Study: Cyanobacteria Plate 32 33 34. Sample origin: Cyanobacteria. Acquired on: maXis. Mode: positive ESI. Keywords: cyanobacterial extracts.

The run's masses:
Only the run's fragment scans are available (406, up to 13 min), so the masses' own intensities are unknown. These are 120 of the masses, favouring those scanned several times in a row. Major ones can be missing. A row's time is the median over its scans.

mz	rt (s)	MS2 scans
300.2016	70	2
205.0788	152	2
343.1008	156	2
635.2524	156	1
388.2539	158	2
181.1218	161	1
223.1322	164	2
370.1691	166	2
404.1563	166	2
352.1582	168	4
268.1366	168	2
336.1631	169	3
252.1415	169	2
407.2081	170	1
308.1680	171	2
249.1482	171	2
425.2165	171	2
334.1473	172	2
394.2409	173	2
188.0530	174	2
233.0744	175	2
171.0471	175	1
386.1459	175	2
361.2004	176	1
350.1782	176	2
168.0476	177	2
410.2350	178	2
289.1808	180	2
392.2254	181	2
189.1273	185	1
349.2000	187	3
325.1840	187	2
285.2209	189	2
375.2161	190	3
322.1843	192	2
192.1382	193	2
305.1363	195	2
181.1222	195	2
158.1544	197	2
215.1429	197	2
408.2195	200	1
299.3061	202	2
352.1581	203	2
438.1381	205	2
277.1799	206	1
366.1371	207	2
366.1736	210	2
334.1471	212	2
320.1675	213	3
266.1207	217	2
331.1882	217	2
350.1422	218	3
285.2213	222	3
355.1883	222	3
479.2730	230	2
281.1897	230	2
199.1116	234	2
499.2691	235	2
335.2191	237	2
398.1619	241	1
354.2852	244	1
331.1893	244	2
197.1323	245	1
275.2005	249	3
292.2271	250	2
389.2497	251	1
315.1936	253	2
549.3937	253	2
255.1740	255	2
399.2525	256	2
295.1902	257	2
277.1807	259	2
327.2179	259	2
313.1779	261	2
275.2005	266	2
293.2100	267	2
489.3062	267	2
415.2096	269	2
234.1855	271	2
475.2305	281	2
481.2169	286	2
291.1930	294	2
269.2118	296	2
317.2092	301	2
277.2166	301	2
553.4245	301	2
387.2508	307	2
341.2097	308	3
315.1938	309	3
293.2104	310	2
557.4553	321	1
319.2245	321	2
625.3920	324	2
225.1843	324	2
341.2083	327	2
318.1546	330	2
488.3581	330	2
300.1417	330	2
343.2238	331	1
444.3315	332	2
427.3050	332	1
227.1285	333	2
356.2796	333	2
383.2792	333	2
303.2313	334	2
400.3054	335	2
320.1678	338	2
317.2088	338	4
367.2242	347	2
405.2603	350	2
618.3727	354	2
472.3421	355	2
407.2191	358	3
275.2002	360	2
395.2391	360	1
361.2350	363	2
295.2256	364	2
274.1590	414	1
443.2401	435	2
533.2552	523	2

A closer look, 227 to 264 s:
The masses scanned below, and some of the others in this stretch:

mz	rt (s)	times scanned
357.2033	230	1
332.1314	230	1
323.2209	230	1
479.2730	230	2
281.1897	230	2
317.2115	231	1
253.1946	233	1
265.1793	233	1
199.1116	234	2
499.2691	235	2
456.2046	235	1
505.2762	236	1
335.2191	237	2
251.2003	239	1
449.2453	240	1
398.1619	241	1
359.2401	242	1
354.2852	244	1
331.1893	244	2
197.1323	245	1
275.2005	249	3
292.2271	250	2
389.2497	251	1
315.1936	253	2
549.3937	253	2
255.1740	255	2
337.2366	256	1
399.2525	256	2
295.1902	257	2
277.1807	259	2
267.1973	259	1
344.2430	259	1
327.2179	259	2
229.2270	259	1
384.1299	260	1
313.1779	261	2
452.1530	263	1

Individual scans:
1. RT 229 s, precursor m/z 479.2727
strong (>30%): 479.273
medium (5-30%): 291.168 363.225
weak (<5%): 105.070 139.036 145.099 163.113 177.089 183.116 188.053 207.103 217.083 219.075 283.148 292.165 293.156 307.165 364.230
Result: Small ions: 105.070 C8H9+. No confident formula. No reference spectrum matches.

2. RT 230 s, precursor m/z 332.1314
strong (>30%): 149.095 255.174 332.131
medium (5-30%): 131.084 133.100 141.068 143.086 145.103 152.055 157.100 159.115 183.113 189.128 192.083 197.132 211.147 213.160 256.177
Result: Small ions: 143.086 C11H11+. No confident formula. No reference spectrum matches.

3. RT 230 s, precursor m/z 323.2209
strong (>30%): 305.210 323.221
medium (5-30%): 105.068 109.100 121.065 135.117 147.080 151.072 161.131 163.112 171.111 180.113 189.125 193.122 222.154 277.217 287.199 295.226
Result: Best ion formula, uncertain: C19H31O4+.

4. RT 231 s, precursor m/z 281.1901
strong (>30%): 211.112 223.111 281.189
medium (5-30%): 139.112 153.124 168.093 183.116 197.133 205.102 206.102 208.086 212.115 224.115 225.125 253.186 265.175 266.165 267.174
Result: Composition C20H25O+; not identified further. Estimated probability 0.91.
Peak formulas, by exact mass: 139.112 C9H15O+ loss of C11H10 | 183.116 C14H15+ loss of C6H10O | 197.133 C15H17+ loss of C5H8O | 211.112 C15H15O+ loss of C5H10 | 223.111 C16H15O+ loss of C4H10 | 266.165 C19H22O+• | 267.174 C19H23O+ loss of CH2 | 281.189 C20H25O+ (precursor)

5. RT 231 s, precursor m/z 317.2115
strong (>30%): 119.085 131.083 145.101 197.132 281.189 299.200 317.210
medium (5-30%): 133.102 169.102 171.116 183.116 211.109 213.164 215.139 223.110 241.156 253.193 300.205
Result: Composition C20H29O3+; not identified further. Estimated probability 1.00.
Peak formulas, by exact mass: 119.085 C9H11+ loss of C11H18O3 | 169.102 C13H13+ loss of C7H16O3 | 171.116 C13H15+ loss of C7H14O3 | 183.116 C14H15+ loss of C6H14O3 | 197.132 C15H17+ loss of C5H12O3 | 213.164 C16H21+ loss of C4H8O3 | 253.193 C19H25+ loss of CH2O2 + H2O | 281.189 C20H25O+ loss of 2 H2O | 299.200 C20H27O2+ loss of H2O | 317.210 C20H29O3+ (precursor)
Ranked candidates for C20H30O4 [M+H-H2O]+: CC1(C(=O)O)CCCC2(C)C3CCC4CC3(CCC12)CC4C(=O)O: 15% | not listed: 85%

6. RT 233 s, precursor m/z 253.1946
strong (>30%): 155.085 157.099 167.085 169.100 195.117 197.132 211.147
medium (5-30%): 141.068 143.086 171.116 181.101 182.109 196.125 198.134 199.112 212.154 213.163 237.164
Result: Best ion formula, uncertain: C19H25+. Estimated probability 0.87.
Peak formulas, by exact mass: 143.086 C11H11+ loss of C8H14 | 155.085 C12H11+ loss of C7H14 | 167.085 C13H11+ loss of C6H14 | 169.100 C13H13+ loss of C6H12 | 171.116 C13H15+ loss of C6H10 | 181.101 C14H13+ loss of C5H12 | 182.109 C14H14+• | 195.117 C15H15+ loss of C4H10 | 196.125 C15H16+• | 197.132 C15H17+ loss of C4H8 | 211.147 C16H19+ loss of C3H6 | 213.163 C16H21+ loss of C3H4 | 237.164 C18H21+ loss of CH4

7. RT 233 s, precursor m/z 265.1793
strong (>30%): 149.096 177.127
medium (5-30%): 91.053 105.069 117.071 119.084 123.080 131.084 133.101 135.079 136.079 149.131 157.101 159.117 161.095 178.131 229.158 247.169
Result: Composition C16H25O3+; not identified further. Estimated probability 1.00.
Peak formulas, by exact mass: 91.053 C7H7+ loss of C9H18O3 | 105.069 C8H9+ loss of C8H16O3 | 117.071 C9H9+ loss of C7H16O3 | 119.084 C9H11+ loss of C7H14O3 | 123.080 C8H11O+ loss of C8H14O2 | 131.084 C10H11+ loss of C6H14O3 | 135.079 C9H11O+ loss of C7H14O2 | 149.096 C10H13O+ loss of C6H12O2 | 159.117 C12H15+ loss of C4H10O3 | 161.095 C11H13O+ loss of C5H12O2 | 177.127 C12H17O+ loss of C4H8O2 | 229.158 C16H21O+ loss of 2 H2O | 247.169 C16H23O2+ loss of H2O

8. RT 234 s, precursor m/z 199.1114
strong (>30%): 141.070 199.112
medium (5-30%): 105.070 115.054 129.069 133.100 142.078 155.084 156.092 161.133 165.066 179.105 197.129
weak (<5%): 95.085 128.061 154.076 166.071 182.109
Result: Losses from the precursor: HF to 179.105. Small ions: 141.070 C11H9+, 129.069 C10H9+, 115.054 C9H7+, 105.070 C8H9+. No confident formula. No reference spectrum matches.

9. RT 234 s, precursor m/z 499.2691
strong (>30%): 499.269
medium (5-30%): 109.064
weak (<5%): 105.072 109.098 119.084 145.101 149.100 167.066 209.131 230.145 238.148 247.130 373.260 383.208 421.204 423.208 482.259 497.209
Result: Best ion formula, uncertain: C29H39O7+.

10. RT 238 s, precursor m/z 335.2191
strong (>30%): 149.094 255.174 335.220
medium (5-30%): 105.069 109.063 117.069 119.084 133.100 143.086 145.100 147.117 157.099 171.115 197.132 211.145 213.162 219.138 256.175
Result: Small ions: 117.069 C9H9+, 105.069 C8H9+. No confident formula. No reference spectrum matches.

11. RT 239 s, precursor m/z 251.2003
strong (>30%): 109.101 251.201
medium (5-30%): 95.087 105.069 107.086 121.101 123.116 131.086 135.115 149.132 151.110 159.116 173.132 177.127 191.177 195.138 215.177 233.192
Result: Composition C16H27O2+; not identified further.

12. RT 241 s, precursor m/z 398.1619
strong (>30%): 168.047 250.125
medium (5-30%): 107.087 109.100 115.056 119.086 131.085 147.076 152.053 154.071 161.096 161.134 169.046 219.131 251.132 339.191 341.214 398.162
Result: Small ions: 147.076 C5H11N2O3+, 131.085 C10H11+, 119.086 C9H11+. No confident formula. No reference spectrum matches.

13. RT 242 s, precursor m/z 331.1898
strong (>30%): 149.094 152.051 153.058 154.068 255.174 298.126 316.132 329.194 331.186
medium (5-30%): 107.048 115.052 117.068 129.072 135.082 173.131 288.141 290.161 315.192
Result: Best ion formula, uncertain: C20H27O4+. Much of the strong signal is not assigned to this ion.

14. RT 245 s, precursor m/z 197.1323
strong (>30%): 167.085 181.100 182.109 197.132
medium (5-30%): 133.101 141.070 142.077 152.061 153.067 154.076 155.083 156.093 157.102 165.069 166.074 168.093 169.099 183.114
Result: Composition C15H17+; not identified further. Estimated probability 1.00.
Peak formulas, by exact mass: 141.070 C11H9+ loss of C4H8 | 142.077 C11H10+• | 156.093 C12H12+• | 157.102 C12H13+ loss of C3H4 | 167.085 C13H11+ loss of C2H6 | 168.093 C13H12+• | 181.100 C14H13+ loss of CH4 | 182.109 C14H14+• | 197.132 C15H17+ (precursor)

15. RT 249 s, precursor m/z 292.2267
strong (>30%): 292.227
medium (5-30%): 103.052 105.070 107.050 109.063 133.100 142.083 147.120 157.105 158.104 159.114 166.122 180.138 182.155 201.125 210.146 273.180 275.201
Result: Likely formula C18H29NO2 ([M+H]+, ion C18H30NO2+).

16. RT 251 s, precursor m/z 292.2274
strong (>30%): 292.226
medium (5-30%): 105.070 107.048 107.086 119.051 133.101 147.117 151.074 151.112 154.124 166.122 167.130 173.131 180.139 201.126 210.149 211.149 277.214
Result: Likely formula C18H29NO2 ([M+H]+, ion C18H30NO2+).

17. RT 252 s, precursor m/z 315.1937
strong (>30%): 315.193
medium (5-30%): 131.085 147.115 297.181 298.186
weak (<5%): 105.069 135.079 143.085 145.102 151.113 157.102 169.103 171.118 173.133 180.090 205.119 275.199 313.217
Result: Best ion formula, uncertain: C18H28NaO3+. This scan alone may not settle the call. Estimated probability 0.82.
Peak formulas, by exact mass: 105.069 C8H9+ | 131.085 C10H11+ loss of C8H17NaO3 | 135.079 C7H12NaO+ loss of C11H16O2 | 143.085 C11H11+ | 151.113 C10H15O+ loss of C8H13NaO2 | 157.102 C12H13+ | 173.133 C13H17+ loss of C5H11NaO3 | 205.119 C11H18NaO2+ loss of C7H10O | 297.181 C18H26NaO2+ loss of H2O | 315.193 C18H28NaO3+ (precursor)

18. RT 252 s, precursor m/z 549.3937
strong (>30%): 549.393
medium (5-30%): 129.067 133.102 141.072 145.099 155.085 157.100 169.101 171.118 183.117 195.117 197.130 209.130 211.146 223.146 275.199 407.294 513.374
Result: Best ion formula, uncertain: C36H53O4+. Estimated probability 0.60.
Peak formulas, by exact mass: 155.085 C12H11+ | 157.100 C12H13+ | 169.101 C13H13+ | 183.117 C14H15+ | 195.117 C15H15+ | 275.199 C18H27O2+ | 407.294 C28H39O2+ loss of C8H14O2 | 513.374 C36H49O2+ loss of 2 H2O | 549.393 C36H53O4+ (precursor)

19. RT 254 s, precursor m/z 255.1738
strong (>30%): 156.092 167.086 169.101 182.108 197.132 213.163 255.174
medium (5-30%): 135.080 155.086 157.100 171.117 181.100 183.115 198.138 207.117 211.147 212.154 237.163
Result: Composition C18H23O+; not identified further. Estimated probability 0.99.
Peak formulas, by exact mass: 135.080 C9H11O+ loss of C9H12 | 155.086 C12H11+ loss of C6H12O | 157.100 C12H13+ loss of C6H10O | 167.086 C13H11+ loss of C5H12O | 169.101 C13H13+ loss of C5H10O | 171.117 C13H15+ loss of C5H8O | 181.100 C14H13+ loss of C4H10O | 182.108 C14H14+• | 197.132 C15H17+ loss of C3H6O | 207.117 C16H15+ | 211.147 C16H19+ loss of C2H4O | 212.154 C16H20+• | 213.163 C16H21+ loss of C2H2O | 237.163 C18H21+ loss of H2O | 255.174 C18H23O+ (precursor)

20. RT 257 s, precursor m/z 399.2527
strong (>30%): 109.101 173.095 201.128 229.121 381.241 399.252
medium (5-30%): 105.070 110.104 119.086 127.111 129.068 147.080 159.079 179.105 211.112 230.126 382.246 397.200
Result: Likely formula C25H34O4 ([M+H]+, ion C25H35O4+). Estimated probability 0.87. Class: Prenol lipids.
Peak formulas, by exact mass: 105.070 C8H9+ | 109.101 C8H13+ | 119.086 C9H11+ | 127.111 C8H15O+ | 147.080 C10H11O+ | 201.128 C14H17O+ loss of C11H18O3 | 211.112 C15H15O+ loss of C10H20O3 | 229.121 C15H17O2+ loss of C10H18O2 | 381.241 C25H33O3+ loss of H2O | 399.252 C25H35O4+ (precursor)
Ranked candidates for C25H34O4 [M+H]+: Apo-12a(2)-fucoxanthinal, CC(C=O)=CC=CC=C(C)C=CC=C(C)C(=O)CC12OC1(C)CC(O)CC2(C)C: 23% | CC(C=O)=CC=CC=C(C)C=CC=C(C)C(O)=CC(=O)C1(C)CC(O)CC1(C)C: 18% | not listed: 59%

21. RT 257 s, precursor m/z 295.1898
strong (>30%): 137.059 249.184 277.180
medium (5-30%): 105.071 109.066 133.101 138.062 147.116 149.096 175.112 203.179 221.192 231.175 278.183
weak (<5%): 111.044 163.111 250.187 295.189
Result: Likely formula C17H26O4 ([M+H]+, ion C17H27O4+). Estimated probability 0.74.
Peak formulas, by exact mass: 111.044 C6H7O2+ loss of C11H20O2 | 137.059 C8H9O2+ loss of C9H18O2 | 147.116 C11H15+ loss of C6H12O4 | 149.096 C10H13O+ loss of C7H14O3 | 163.111 C11H15O+ loss of C6H12O3 | 175.112 C12H15O+ loss of C5H12O3 | 203.179 C15H23+ loss of C2H4O4 | 231.175 C16H23O+ loss of CH2O2 + H2O | 249.184 C16H25O2+ loss of CH2O2 | 277.180 C17H25O3+ loss of H2O | 295.189 C17H27O4+ (precursor)

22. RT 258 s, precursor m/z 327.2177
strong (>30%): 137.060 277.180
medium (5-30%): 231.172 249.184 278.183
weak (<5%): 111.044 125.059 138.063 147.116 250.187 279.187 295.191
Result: Likely formula C18H30O5 ([M+H]+, ion C18H31O5+). Estimated probability 0.94.
Peak formulas, by exact mass: 137.060 C8H9O2+ loss of C10H22O3 | 147.116 C11H15+ loss of C7H16O5 | 249.184 C16H25O2+ loss of C2H6O3 | 277.180 C17H25O3+ | 295.191 C17H27O4+ loss of CH4O
Ranked candidates for C18H30O5 [M+H]+: 11-(2-methoxy-3,4-dimethyl-5-oxofuran-2-yl)undecanoic acid, COC1(CCCCCCCCCCC(=O)O)OC(=O)C(C)=C1C: 41% | COC(=O)CCCCCCCCCCC1(O)OC(=O)C(C)=C1C: 11% | not listed: 48%

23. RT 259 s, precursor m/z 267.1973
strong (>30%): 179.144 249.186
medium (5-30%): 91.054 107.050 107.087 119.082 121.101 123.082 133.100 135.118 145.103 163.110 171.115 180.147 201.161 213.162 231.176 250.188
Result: Losses from the precursor: H2O to 249.186, 2 H2O to 231.176. Tentative formulas, best first: C16H27O3+ 0.73. If C16H27O3+: fragments: 249.186 C16H25O2+, 179.144 C12H19O+, 135.118 C10H15+, 121.101 C9H13+, 107.050 C7H7O+, 91.054 C7H7+. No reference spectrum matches.

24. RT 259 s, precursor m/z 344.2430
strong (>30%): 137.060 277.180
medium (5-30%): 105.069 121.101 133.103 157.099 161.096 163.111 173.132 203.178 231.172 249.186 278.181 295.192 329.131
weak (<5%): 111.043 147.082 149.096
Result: Appears at about the same time as scan 22, and together they fit one molecule, C18H30O5, as [M+H]+ there and [M+NH4]+ here. That would make the ion C18H34NO5+.
Peak formulas, by exact mass: 105.069 C8H9+ | 111.043 C6H7O2+ | 121.101 C9H13+ | 137.060 C8H9O2+ | 149.096 C10H13O+ | 161.096 C11H13O+ | 163.111 C11H15O+ | 173.132 C13H17+ | 249.186 C16H25O2+ | 277.180 C17H25O3+ | 295.192 C17H27O4+
Ranked candidates for C18H30O5 [M+NH4]+: 11-(2-methoxy-3,4-dimethyl-5-oxofuran-2-yl)undecanoic acid, COC1(CCCCCCCCCCC(=O)O)OC(=O)C(C)=C1C: 21% | COC(=O)CCCCCCCCCCC1(O)OC(=O)C(C)=C1C: 5% | methyl 13-oxo-13-(2-oxooxolan-3-yl)tridecanoate, COC(=O)CCCCCCCCCCCC(=O)C1CCOC1=O: 4% | not listed: 70%

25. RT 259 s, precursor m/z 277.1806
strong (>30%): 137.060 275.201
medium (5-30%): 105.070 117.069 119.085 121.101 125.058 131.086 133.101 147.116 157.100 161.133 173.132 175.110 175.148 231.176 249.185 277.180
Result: Appears at about the same time as scan 21, and the two masses fit one molecule, C17H26O4, as [M+H]+ there and [M+H-H2O]+ here. So this ion is probably C17H25O3+.
Peak formulas, by exact mass: 105.070 C8H9+ loss of C9H16O3 | 117.069 C9H9+ loss of C8H16O3 | 119.085 C9H11+ loss of C8H14O3 | 121.101 C9H13+ loss of C8H12O3 | 131.086 C10H11+ loss of C7H14O3 | 137.060 C8H9O2+ loss of C9H16O | 147.116 C11H15+ loss of C6H10O3 | 157.100 C12H13+ loss of C5H12O3 | 161.133 C12H17+ loss of C5H8O3 | 173.132 C13H17+ loss of C4H8O3 | 175.148 C13H19+ loss of C4H6O3 | 231.176 C16H23O+ loss of CH2O2 | 249.185 C16H25O2+ loss of CO | 277.180 C17H25O3+ (precursor)

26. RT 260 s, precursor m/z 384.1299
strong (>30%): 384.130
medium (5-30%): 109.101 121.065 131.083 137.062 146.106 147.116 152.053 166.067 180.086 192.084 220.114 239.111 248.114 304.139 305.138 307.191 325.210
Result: Small ions: 109.101 C8H13+. No confident formula. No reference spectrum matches.

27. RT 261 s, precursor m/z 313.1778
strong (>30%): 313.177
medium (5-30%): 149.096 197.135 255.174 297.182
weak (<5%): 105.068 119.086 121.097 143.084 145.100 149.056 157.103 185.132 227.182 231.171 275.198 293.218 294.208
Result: Composition C18H26NaO3+; not identified further. Estimated probability 0.90.
Peak formulas, by exact mass: 119.086 C9H11+ loss of C9H15NaO3 | 143.084 C11H11+ loss of C7H15NaO3 | 149.056 C7H10NaO2+ loss of C11H16O | 149.096 C10H13O+ loss of C8H13NaO2 | 185.132 C14H17+ loss of C4H9NaO3 | 231.171 C14H24NaO+ loss of C4H2O2 | 313.177 C18H26NaO3+ (precursor)

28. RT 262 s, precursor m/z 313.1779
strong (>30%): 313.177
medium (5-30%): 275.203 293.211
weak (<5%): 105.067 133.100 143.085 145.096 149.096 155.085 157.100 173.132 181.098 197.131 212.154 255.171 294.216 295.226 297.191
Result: Best ion formula, uncertain: C18H26NaO3+. Estimated probability 0.64.
Peak formulas, by exact mass: 143.085 C11H11+ loss of C7H15NaO3 | 149.096 C10H13O+ loss of C8H13NaO2 | 155.085 C12H11+ | 173.132 C13H17+ loss of C5H9NaO3 | 255.171 C16H24NaO+ loss of C2H2O2 | 313.177 C18H26NaO3+ (precursor)

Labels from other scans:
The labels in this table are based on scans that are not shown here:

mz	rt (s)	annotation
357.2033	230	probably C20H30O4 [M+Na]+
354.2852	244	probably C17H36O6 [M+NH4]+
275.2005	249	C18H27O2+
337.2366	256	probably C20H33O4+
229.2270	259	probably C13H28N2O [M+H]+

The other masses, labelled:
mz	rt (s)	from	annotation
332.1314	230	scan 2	unknown
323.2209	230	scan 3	tentatively C19H31O4+
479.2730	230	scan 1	unknown
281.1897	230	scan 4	C20H25O+
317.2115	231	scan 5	C20H29O3+
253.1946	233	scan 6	tentatively C19H25+
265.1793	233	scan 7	C16H25O3+
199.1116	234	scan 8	unknown
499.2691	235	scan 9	tentatively C29H39O7+
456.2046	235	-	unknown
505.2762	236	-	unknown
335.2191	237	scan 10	unknown
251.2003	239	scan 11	probably C16H27O2+
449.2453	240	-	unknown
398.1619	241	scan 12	unknown
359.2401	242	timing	probably [M+Na]+ of the molecule that gives 354.2852 (C17H36O6)
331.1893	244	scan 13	tentatively C20H27O4+ (the spectrum may be mixed)
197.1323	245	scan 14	C15H17+
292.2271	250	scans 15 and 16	probably C18H29NO2 [M+H]+
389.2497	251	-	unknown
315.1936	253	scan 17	tentatively C18H28NaO3+
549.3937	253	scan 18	tentatively C36H53O4+
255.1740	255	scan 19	C18H23O+
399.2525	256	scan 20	probably C25H34O4 [M+H]+
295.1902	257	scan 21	probably C17H26O4 [M+H]+
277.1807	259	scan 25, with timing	probably [M+H-H2O]+ of the molecule that gives 295.1902 (C17H26O4)
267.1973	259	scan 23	unknown
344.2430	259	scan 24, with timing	probably [M+NH4]+ of the molecule that gives 327.2179 (C18H30O5)
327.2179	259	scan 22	probably C18H30O5 [M+H]+
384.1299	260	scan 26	unknown
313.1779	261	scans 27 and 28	C18H26NaO3+
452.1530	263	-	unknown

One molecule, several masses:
- At 244 s, 2 masses probably come from one molecule, C17H36O6: 354.2852 [M+NH4]+ and 359.2401 [M+Na]+.
- At 257 s, 2 masses probably come from one molecule, C17H26O4: 295.1902 [M+H]+ and 277.1807 [M+H-H2O]+.
- At 259 s, 2 masses probably come from one molecule, C18H30O5: 327.2179 [M+H]+ and 344.2430 [M+NH4]+.